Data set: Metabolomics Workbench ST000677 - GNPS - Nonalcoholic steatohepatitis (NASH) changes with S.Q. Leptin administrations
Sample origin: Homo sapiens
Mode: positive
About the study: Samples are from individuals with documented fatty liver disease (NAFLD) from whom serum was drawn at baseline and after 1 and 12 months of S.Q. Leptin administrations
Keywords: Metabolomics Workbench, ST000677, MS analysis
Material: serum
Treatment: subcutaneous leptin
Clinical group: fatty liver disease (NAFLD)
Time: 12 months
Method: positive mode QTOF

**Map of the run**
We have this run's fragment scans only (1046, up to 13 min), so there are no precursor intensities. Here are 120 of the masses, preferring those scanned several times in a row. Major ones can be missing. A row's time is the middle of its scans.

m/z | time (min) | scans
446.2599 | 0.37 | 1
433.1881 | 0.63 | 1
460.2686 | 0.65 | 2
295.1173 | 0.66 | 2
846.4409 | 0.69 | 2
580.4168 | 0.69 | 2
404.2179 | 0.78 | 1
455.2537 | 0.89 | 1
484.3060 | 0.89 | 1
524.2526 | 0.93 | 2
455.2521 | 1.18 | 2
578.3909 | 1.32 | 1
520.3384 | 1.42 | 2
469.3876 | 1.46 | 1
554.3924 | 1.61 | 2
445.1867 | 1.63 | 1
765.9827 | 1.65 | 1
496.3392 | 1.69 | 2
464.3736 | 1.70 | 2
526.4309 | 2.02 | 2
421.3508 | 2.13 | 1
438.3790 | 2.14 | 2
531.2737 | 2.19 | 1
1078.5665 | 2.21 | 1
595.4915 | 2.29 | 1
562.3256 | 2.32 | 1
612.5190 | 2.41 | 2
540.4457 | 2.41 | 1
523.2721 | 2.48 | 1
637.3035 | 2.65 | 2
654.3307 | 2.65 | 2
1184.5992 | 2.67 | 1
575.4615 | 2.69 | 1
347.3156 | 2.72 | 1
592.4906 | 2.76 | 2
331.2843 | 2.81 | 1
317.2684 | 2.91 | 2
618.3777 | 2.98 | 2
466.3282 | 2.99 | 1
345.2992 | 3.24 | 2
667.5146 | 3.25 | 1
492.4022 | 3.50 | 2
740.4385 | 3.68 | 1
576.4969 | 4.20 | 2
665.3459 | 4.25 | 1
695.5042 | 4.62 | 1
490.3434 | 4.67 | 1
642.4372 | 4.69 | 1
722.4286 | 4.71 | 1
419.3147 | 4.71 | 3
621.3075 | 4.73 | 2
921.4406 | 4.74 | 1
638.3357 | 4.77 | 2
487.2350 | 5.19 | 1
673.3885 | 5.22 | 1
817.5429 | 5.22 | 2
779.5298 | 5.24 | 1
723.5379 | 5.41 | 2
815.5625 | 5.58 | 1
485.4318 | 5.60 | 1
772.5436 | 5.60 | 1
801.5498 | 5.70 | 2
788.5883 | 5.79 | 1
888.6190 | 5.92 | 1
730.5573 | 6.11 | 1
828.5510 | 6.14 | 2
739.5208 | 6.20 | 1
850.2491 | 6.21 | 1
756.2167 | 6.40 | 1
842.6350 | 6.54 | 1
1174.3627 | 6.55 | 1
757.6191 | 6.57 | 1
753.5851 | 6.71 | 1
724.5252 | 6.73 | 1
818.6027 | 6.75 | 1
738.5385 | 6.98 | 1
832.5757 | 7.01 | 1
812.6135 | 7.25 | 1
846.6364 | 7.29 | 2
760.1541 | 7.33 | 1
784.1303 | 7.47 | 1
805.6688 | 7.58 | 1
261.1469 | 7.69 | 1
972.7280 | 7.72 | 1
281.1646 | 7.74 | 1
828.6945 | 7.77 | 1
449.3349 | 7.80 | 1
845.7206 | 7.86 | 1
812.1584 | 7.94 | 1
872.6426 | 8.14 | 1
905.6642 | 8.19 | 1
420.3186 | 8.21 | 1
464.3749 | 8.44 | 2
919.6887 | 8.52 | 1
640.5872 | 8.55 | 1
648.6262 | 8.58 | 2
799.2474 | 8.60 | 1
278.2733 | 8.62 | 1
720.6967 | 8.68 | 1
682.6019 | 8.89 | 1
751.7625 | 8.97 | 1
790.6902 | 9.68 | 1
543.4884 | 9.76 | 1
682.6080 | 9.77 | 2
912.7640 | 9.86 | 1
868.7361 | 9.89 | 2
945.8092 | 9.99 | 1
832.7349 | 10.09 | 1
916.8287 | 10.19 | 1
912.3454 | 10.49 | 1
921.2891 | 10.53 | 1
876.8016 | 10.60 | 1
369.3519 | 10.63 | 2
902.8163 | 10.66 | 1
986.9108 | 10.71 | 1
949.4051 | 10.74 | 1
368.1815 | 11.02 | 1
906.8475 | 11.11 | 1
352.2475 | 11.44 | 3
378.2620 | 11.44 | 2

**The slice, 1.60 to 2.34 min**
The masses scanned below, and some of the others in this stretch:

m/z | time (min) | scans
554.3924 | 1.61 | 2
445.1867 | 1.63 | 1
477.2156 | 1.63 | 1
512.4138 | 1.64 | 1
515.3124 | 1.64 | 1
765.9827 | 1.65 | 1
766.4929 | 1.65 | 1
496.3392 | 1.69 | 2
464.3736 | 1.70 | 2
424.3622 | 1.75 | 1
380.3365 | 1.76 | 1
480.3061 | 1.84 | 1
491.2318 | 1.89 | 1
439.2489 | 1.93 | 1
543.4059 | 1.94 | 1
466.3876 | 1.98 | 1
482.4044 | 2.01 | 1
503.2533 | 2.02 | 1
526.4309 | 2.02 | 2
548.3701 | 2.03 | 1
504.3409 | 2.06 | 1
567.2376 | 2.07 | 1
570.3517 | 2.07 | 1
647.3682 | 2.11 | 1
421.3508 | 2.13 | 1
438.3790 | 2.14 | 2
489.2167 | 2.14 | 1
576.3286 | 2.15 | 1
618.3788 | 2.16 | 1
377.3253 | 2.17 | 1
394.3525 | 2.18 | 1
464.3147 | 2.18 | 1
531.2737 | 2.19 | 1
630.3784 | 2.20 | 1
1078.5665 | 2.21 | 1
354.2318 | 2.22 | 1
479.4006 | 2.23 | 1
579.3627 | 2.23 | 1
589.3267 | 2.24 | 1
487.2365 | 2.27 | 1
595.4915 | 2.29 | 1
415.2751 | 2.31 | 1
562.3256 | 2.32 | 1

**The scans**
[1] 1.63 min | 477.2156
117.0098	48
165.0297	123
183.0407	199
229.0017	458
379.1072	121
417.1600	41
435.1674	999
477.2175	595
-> Tentative composition C22H39O7P2+. Likely class: Benzene and substituted derivatives.
Fragment ions: 165.0297 C5H10O4P+; 229.0017 C5H11O6P2+; 379.1072 C15H25O7P2+ (C7H14 lost); 417.1600 C19H31O6P2+ (C3H8O lost); 435.1674 C19H33O7P2+ (C3H6 lost); 477.2175 C22H39O7P2+ (precursor)

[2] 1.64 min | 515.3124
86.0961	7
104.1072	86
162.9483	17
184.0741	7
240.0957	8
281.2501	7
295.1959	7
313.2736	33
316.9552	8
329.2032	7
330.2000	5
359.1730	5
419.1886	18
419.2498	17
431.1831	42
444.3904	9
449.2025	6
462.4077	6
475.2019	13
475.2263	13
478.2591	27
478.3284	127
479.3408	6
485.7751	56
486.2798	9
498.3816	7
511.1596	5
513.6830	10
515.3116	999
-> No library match. No confident formula. By mass alone: 104.1072 C5H14NO+, 86.0961 C5H12N+. Commonly read as 104.1072 (choline), though other structures fit.

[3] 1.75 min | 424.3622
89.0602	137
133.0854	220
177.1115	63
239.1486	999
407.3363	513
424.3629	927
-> Likely Laureth-5, CCCCCCCCCCCCOCCOCCOCCOCCOCCO or a close isomer (C22H46O6, [M+NH4]+). Likely class: Organooxygen compounds.
Fragment ions: 239.1486 C10H23O6+ (C12H27N lost); 407.3363 C22H47O6+ (NH3 lost); 424.3629 C22H50NO6+ (precursor)

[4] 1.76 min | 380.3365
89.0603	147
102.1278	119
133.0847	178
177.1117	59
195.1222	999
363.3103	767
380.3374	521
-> Likely 3,6,9,12-Tetraoxatetracosan-1-ol, CCCCCCCCCCCCOCCOCCOCCOCCO or a close isomer (C20H42O5, [M+NH4]+). Likely class: Organooxygen compounds.
Fragment ions: 195.1222 C8H19O5+ (C12H27N lost); 363.3103 C20H43O5+ (NH3 lost); 380.3374 C20H46NO5+ (precursor)

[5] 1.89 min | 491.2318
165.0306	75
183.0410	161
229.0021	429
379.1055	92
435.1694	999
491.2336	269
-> Tentative composition C23H41O7P2+. Likely class: Benzene and substituted derivatives.
Fragment ions: 165.0306 C5H10O4P+; 229.0021 C5H11O6P2+; 379.1055 C15H25O7P2+ (C8H16 lost); 435.1694 C19H33O7P2+ (C4H8 lost); 491.2336 C23H41O7P2+ (precursor)

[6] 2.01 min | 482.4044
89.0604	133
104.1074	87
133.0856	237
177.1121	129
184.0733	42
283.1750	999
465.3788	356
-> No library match. No confident formula. Neutral losses: NH3 to 465.3788. By mass alone: 104.1074 C5H14NO+, 89.0604 C4H9O2+.

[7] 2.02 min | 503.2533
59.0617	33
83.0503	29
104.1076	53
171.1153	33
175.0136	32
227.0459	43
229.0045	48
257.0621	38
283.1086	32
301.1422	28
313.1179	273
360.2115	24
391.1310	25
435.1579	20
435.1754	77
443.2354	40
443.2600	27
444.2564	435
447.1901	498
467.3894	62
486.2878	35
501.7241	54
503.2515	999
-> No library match. No confident formula. Neutral losses: C4H8 to 447.1901. By mass alone: 104.1076 C5H14NO+.

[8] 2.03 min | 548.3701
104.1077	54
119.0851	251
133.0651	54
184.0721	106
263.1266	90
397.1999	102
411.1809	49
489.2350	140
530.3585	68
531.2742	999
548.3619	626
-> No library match. No confident formula. By mass alone: 119.0851 C9H11+, 104.1077 C5H14NO+.

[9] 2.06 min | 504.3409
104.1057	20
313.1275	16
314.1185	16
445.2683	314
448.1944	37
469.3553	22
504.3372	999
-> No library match. Tentative formulas, best first: C24H52NNaO6P+, score 0.64. The first would be C24H52NO6P as [M+Na]+. Assuming C24H52NNaO6P+: fragments: 445.2683 C21H43NaO6P+, 104.1057 C5H14NO+. Neutral losses: C3H9N to 445.2683.

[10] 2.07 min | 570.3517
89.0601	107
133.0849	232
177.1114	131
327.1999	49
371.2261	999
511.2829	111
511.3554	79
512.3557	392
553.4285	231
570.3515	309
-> Composition C28H54NNaO7P+; not identified further. This scan alone may not settle the call.

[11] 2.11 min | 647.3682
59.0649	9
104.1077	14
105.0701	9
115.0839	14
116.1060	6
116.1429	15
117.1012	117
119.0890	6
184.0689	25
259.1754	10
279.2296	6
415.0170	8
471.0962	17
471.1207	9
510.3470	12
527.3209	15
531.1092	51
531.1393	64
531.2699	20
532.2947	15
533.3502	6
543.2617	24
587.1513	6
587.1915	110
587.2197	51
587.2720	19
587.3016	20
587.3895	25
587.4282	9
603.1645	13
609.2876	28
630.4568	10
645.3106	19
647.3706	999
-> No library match. No confident formula. By mass alone: 117.1012 C5H13N2O+, 116.1429 C7H18N+, 105.0701 C8H9+, 104.1077 C5H14NO+.

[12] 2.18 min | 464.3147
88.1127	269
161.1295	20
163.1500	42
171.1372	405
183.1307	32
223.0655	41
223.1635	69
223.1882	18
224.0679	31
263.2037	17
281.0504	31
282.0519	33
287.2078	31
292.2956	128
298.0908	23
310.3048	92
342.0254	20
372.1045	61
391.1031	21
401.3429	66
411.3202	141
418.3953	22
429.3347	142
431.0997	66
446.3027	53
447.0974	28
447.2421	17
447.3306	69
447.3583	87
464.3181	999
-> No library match. No confident formula. Neutral losses: H2O to 446.3027. By mass alone: 88.1127 C5H14N+.

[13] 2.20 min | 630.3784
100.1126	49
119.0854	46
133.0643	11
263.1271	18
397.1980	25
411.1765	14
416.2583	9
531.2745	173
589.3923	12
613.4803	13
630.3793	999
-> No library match. No confident formula. By mass alone: 119.0854 C9H11+, 100.1126 C6H14N+.

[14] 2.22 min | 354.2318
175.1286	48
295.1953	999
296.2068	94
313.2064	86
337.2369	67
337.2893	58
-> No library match. No confident formula.

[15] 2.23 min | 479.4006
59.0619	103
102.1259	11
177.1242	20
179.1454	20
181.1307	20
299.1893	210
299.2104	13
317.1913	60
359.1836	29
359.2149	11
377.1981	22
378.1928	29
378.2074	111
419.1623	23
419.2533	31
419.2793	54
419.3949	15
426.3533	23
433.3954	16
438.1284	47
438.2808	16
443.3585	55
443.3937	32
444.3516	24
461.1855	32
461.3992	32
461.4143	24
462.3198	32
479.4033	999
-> Tentative composition C25H55N2O6+. This ion alone may not settle the call.

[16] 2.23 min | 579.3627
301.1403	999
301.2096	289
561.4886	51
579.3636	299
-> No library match. Tentative formulas, best first: C27H57NaO9P+, score 0.14; C29H56O9P+, score 0.11.

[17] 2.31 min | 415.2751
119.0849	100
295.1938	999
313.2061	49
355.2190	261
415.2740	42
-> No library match. Tentative formulas, best first: C28H35N2O+, score 0.27. By mass alone: 119.0849 C9H11+.

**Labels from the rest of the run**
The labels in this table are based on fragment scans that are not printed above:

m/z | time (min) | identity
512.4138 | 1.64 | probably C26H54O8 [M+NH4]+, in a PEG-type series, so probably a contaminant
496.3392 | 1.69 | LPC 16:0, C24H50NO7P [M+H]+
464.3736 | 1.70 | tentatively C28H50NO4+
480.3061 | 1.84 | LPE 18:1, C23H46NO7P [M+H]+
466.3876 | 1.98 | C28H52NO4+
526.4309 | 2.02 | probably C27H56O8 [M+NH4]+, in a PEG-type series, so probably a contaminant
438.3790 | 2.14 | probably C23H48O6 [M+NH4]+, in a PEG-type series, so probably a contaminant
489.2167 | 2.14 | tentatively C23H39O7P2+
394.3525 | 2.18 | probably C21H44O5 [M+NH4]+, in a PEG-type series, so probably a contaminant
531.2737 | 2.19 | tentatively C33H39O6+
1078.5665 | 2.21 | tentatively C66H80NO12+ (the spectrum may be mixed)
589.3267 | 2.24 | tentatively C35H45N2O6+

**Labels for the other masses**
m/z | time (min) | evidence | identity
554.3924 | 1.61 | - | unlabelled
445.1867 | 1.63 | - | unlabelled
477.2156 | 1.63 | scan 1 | tentatively C22H39O7P2+
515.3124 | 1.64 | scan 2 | unlabelled
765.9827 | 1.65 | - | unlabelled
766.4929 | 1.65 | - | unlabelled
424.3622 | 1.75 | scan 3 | likely Laureth-5 or an isomer, C22H46O6 [M+NH4]+, usually a lab contaminant
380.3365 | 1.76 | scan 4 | likely 3,6,9,12-Tetraoxatetracosan-1-ol or an isomer, C20H42O5 [M+NH4]+, usually a lab contaminant
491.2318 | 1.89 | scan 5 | tentatively C23H41O7P2+
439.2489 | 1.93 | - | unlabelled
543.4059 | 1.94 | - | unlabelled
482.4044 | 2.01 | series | probably an ethoxylated polymer, in a series 44.026 Da apart in neutral mass
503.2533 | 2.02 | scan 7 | unlabelled
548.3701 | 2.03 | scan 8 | unlabelled
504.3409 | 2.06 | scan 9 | unlabelled
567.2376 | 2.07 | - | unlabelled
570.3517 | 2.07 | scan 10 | probably C28H54NNaO7P+
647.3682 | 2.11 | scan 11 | unlabelled
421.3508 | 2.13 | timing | probably [M+H]+ of the molecule that gives 438.3790 (C23H48O6), in a PEG-type series, so probably a contaminant
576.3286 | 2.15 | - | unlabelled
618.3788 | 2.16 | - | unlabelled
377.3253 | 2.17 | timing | probably [M+H]+ of the molecule that gives 394.3525 (C21H44O5), in a PEG-type series, so probably a contaminant
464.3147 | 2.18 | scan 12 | unlabelled
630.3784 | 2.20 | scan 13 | unlabelled
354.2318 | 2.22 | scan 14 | unlabelled
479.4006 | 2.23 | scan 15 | tentatively C25H55N2O6+
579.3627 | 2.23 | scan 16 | unlabelled
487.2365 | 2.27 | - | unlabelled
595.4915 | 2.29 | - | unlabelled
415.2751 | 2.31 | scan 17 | unlabelled
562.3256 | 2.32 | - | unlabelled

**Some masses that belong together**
- At 2.14 min, 2 masses probably come from one molecule, C23H48O6, in a PEG-type series, so probably a contaminant: 438.3790 [M+NH4]+ and 421.3508 [M+H]+.
- At 2.18 min, 2 masses probably come from one molecule, C21H44O5, in a PEG-type series, so probably a contaminant: 394.3525 [M+NH4]+ and 377.3253 [M+H]+.